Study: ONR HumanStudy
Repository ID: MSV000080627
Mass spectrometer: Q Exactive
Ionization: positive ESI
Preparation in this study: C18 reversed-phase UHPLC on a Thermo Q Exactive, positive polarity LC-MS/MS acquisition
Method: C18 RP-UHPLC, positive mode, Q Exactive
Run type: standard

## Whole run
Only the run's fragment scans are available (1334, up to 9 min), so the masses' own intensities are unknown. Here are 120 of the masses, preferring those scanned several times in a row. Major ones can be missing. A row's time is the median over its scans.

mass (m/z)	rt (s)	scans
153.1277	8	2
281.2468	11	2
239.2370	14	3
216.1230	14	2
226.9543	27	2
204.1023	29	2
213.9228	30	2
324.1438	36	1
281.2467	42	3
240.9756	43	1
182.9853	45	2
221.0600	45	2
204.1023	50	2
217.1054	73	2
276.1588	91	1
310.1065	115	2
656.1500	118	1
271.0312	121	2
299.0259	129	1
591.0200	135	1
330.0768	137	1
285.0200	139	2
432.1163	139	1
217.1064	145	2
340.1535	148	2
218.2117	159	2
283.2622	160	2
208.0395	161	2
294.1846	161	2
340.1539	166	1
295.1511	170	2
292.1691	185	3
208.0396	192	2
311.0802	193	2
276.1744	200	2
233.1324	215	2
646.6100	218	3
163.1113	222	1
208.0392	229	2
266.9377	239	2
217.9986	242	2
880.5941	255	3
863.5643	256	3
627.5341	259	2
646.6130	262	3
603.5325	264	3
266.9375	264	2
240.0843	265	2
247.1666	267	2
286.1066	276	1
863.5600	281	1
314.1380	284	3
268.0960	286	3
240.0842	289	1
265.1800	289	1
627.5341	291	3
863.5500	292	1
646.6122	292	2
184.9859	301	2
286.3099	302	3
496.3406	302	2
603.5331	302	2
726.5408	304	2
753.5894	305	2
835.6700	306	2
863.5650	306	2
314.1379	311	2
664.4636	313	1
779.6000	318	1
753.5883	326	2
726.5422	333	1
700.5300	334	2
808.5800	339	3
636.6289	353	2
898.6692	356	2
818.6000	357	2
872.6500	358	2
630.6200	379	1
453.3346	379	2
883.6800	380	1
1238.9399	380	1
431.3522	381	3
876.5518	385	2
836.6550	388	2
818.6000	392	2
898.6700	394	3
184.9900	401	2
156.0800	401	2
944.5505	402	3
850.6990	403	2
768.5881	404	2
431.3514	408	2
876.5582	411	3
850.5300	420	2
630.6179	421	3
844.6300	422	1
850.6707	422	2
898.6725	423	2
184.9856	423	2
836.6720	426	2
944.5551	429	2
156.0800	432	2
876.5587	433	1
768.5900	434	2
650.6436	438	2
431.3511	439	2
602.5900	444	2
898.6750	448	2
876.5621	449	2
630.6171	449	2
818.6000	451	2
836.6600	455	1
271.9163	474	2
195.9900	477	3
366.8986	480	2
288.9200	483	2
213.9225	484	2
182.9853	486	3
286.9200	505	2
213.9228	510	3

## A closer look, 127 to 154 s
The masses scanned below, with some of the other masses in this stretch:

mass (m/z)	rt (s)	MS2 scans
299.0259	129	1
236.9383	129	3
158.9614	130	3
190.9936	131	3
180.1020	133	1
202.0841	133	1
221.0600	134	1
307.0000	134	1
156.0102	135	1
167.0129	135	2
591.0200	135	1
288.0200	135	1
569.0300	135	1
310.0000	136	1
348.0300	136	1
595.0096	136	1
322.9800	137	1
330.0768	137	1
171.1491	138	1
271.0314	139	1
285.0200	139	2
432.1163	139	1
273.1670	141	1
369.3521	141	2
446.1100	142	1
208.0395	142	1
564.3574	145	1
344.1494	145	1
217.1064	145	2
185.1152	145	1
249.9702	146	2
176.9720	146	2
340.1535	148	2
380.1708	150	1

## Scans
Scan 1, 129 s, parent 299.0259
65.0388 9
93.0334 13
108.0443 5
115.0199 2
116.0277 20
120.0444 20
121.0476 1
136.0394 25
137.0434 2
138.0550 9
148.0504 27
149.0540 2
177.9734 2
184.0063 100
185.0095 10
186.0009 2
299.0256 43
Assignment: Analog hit: sulfamethizole | Cc1nnc(NS(=O)(=O)c2ccc(N)cc2)s1 | [M+H]+ | delta +27.9949 | +CO. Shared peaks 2, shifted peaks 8. Likely C10H10N4O3S2, observed as [M+H]+. The formula is firmer than the structure.

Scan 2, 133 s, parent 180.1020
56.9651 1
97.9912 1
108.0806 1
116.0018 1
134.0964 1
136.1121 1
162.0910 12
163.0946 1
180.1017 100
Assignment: Ion C10H14NO2+, likely [M+H]+ of C10H13NO2; structure open. (p = 0.97)

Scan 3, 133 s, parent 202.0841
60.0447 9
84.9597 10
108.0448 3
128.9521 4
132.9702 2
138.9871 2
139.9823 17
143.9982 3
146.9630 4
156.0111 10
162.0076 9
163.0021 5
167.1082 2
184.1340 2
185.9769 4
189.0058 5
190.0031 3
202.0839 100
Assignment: Comes out with scan 2, and together they fit one molecule, C10H13NO2, as [M+H]+ there and [M+Na]+ here. The ion is then C10H13NNaO2+.

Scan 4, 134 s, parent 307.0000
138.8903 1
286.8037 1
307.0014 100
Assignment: The ion is C10H9ClN4NaO2S+. This ion alone may not settle the call.

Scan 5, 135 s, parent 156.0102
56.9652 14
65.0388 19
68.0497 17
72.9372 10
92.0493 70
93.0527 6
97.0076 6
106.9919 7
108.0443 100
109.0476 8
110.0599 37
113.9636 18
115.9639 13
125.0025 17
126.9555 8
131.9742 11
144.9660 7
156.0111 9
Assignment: Losses from the precursor: C3H6 to 113.9636. Ion formula probably C6H6NO2S+. A better scan would help confirm this. (p = 0.85).
Chance of each structure for C6H7NO3S [M+H-H2O]+:
Sulfanilic acid, Nc1ccc(S(=O)(=O)O)cc1, p=0.30
none of these, p=0.70

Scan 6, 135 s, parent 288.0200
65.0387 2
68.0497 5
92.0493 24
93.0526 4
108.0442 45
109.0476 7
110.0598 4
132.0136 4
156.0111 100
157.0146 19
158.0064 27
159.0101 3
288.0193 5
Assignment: [M+H]+ of C10H10ClN3O3S; best candidate, uncertain: Cc1onc(NS(=O)(=O)c2ccc(N)cc2)c1Cl. (p = 0.67).
Chance of each structure for C10H10ClN3O3S [M+H]+:
Cc1onc(NS(=O)(=O)c2ccc(N)cc2)c1Cl, p=0.67
none of these, p=0.33

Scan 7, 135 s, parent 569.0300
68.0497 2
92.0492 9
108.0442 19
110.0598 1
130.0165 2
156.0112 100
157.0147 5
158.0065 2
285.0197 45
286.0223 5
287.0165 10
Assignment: The ion is C20H19Cl2N8O4S2+. (p = 1.00)

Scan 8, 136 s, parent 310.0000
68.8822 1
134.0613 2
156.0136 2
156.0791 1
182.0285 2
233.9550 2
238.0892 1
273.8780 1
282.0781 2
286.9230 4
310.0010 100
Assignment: Appears at about the same time as scan 6, and together they fit one molecule, C10H10ClN3O3S, as [M+H]+ there and [M+Na]+ here. The ion is then C10H10ClN3NaO3S+.

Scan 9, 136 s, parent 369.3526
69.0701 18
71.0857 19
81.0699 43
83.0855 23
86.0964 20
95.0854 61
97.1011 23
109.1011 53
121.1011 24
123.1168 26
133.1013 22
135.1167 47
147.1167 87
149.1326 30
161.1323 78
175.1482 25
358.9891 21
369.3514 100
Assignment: Formula only (level 4): ion C27H45+; adduct uncertain.

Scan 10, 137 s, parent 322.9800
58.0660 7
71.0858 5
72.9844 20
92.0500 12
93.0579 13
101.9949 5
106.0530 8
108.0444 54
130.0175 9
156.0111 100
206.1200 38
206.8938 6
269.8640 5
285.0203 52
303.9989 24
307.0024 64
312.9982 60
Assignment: Fragments with one fitting formula: 92.0500 C6H6N+, 58.0660 C3H8N+.

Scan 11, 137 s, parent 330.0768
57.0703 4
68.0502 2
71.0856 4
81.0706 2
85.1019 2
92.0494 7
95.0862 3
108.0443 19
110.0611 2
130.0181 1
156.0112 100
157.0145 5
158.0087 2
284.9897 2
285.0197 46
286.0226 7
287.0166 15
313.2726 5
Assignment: Losses from the precursor: C2H7N to 285.0197. Tentative formulas, best first: C12H16N3O6S+, score 0.10.

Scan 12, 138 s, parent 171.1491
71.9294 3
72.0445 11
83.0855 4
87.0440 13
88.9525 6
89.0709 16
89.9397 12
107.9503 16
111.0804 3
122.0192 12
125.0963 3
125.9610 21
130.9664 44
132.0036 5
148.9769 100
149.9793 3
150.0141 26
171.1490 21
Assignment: Ion formula probably C9H19N2O+. Much of the strong signal is not assigned to this ion.

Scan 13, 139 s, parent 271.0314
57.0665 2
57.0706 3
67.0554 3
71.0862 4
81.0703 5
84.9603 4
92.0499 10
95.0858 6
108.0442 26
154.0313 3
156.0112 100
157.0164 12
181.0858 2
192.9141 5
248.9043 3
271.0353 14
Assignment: C9H10N4O2S2, seen as [M+H]+; assigned to sulfamethizole, Cc1nnc(NS(=O)(=O)c2ccc(N)cc2)s1. (p = 0.91).
Chance of each structure for C9H10N4O2S2 [M+H]+:
sulfamethizole, Cc1nnc(NS(=O)(=O)c2ccc(N)cc2)s1, p=0.91
none of these, p=0.09

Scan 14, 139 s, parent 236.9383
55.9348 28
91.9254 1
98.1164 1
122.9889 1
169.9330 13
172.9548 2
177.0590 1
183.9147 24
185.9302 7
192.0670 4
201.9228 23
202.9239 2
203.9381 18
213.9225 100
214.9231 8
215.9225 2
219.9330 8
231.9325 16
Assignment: Reads as inorganic or metal-containing ion. (p = 0.80)

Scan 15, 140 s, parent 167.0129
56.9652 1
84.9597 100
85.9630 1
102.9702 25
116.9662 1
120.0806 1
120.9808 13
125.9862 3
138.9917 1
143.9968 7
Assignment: Reads as inorganic or metal-containing ion. (p = 0.80)

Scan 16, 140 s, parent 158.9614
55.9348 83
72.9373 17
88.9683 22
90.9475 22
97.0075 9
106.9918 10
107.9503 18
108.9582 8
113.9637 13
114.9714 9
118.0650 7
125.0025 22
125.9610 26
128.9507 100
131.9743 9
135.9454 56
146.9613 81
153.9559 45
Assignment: Reads as salt cluster ion. (p = 0.80)

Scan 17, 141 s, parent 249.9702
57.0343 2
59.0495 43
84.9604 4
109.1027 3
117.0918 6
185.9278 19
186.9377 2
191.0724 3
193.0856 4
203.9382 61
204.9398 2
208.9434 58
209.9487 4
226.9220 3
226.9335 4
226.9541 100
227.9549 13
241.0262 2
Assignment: Reads as inorganic or metal-containing ion. (p = 0.80)

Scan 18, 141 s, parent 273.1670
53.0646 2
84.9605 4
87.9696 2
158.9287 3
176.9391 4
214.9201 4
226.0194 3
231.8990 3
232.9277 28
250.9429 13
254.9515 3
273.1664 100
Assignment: Reads as inorganic or metal-containing ion. A better scan would help confirm this. (p = 0.78)

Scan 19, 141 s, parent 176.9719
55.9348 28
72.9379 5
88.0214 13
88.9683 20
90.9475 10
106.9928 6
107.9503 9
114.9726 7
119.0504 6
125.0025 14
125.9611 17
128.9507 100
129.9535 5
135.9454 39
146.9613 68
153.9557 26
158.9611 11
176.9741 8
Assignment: Reads as inorganic or metal-containing ion. (p = 0.80)

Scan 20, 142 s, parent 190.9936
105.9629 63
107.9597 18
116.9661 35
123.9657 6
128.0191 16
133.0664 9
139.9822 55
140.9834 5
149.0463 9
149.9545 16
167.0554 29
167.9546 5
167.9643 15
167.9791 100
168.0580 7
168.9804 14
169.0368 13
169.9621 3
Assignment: Reads as inorganic or metal-containing ion. (p = 0.80)

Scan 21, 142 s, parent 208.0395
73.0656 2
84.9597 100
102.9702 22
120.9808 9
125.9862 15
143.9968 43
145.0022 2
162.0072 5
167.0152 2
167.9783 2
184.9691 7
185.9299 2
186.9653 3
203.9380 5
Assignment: Likely calcium adduct ion: CaC7H10N3O2+. (p = 0.80)

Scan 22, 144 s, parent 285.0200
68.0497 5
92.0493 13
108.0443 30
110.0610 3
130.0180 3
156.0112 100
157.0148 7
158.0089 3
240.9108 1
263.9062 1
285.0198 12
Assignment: C10H9ClN4O2S, seen as [M+H]+; assigned to Sulfachloropyridazine, Nc1ccc(S(=O)(=O)Nc2ccc(Cl)nn2)cc1. (p = 0.91).
Chance of each structure for C10H9ClN4O2S [M+H]+:
Sulfachloropyridazine, Nc1ccc(S(=O)(=O)Nc2ccc(Cl)nn2)cc1, p=0.91
Sulfaclozine, Nc1ccc(S(=O)(=O)Nc2cncc(Cl)n2)cc1, p=0.04
none of these, p=0.05

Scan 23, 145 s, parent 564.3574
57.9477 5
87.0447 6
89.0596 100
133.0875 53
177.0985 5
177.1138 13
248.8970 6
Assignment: The ion is C24H54NO13+. (p = 1.00)

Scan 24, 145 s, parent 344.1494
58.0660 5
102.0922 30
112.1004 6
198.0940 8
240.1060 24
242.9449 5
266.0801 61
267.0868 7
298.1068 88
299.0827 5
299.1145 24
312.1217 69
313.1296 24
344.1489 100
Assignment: Ion C19H22NO5+, likely [M+H]+ of C19H21NO5; structure open. (p = 0.90)

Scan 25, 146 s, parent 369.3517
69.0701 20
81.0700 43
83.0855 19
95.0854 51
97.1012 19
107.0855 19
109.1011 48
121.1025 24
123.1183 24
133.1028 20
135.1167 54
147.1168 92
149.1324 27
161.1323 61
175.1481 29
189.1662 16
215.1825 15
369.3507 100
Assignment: The ion is C27H45+. (p = 1.00)

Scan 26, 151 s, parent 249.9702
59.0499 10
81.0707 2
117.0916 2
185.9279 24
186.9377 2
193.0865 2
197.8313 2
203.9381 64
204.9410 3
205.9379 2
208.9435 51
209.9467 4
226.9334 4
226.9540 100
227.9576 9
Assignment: Reads as inorganic or metal-containing ion. (p = 0.80)

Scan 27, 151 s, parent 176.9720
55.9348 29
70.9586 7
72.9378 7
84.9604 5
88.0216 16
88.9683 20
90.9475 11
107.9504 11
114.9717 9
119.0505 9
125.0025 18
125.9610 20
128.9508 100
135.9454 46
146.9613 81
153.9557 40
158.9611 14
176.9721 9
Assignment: Reads as inorganic or metal-containing ion. (p = 0.80)

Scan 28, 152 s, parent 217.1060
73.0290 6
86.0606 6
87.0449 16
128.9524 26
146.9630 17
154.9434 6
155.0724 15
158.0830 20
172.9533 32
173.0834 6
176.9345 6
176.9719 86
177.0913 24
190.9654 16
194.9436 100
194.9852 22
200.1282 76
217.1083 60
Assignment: Ion formula probably C10H17O5+. A better scan would help confirm this. Much of the strong signal is not assigned to this ion.

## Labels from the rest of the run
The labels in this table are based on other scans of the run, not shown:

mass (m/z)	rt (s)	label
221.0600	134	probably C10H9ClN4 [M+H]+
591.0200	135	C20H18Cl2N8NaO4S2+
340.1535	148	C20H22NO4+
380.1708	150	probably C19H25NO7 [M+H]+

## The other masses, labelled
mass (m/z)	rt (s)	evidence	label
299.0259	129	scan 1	probably C10H10N4O3S2 [M+H]+
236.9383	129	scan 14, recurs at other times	probably an inorganic or metal-containing ion (perhaps background, or a peak's tail)
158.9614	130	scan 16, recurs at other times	probably a salt cluster ion (perhaps background, or a peak's tail)
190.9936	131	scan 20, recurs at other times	probably an inorganic or metal-containing ion (perhaps background, or a peak's tail)
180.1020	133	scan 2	probably C10H13NO2 [M+H]+
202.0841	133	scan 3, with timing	probably [M+Na]+ of the molecule that gives 180.1020 (C10H13NO2)
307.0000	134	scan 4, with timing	probably [M+Na]+ of the molecule that gives 285.0200 (Sulfachloropyridazine), often an added standard
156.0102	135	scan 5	tentatively C6H6NO2S+
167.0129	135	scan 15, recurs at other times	probably an inorganic or metal-containing ion (perhaps background, or a peak's tail)
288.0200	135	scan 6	tentatively Cc1onc(NS(=O)(=O)c2ccc(N)cc2)c1Cl, C10H10ClN3O3S [M+H]+, often an added standard
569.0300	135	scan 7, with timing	probably [2M+H]+ of the molecule that gives 285.0200 (Sulfachloropyridazine), often an added standard
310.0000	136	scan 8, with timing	probably [M+Na]+ of the molecule that gives 288.0200 (tentatively Cc1onc(NS(=O)(=O)c2ccc(N)cc2)c1Cl), often an added standard
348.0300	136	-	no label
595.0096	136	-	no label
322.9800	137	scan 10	no label
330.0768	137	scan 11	no label
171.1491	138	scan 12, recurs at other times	tentatively C9H19N2O+ (the spectrum may be mixed) (perhaps background, or a peak's tail)
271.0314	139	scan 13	sulfamethizole, C9H10N4O2S2 [M+H]+, often an added standard
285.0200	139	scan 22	Sulfachloropyridazine, C10H9ClN4O2S [M+H]+, often an added standard
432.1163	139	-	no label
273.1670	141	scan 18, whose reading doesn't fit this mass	no label
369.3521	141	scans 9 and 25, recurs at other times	C27H45+ (perhaps background, or a peak's tail)
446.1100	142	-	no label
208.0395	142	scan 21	probably a calcium adduct ion
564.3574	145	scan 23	C24H54NO13+
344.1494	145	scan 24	probably C19H21NO5 [M+H]+
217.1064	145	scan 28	tentatively C10H17O5+ (the spectrum may be mixed)
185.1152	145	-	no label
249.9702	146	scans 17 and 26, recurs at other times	probably an inorganic or metal-containing ion (perhaps background, or a peak's tail)
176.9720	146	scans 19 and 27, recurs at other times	probably an inorganic or metal-containing ion (perhaps background, or a peak's tail)

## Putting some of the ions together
- At 133 s, 2 masses probably come from one molecule, C10H13NO2: 180.1020 [M+H]+ and 202.0841 [M+Na]+.
- At 135 s, 2 masses probably come from one molecule, tentatively Cc1onc(NS(=O)(=O)c2ccc(N)cc2)c1Cl (C10H10ClN3O3S), often an added standard: 288.0200 [M+H]+ and 310.0000 [M+Na]+.
- At 139 s, 3 masses probably come from one molecule, Sulfachloropyridazine (C10H9ClN4O2S), often an added standard: 285.0200 [M+H]+, 307.0000 [M+Na]+ and 569.0300 [2M+H]+.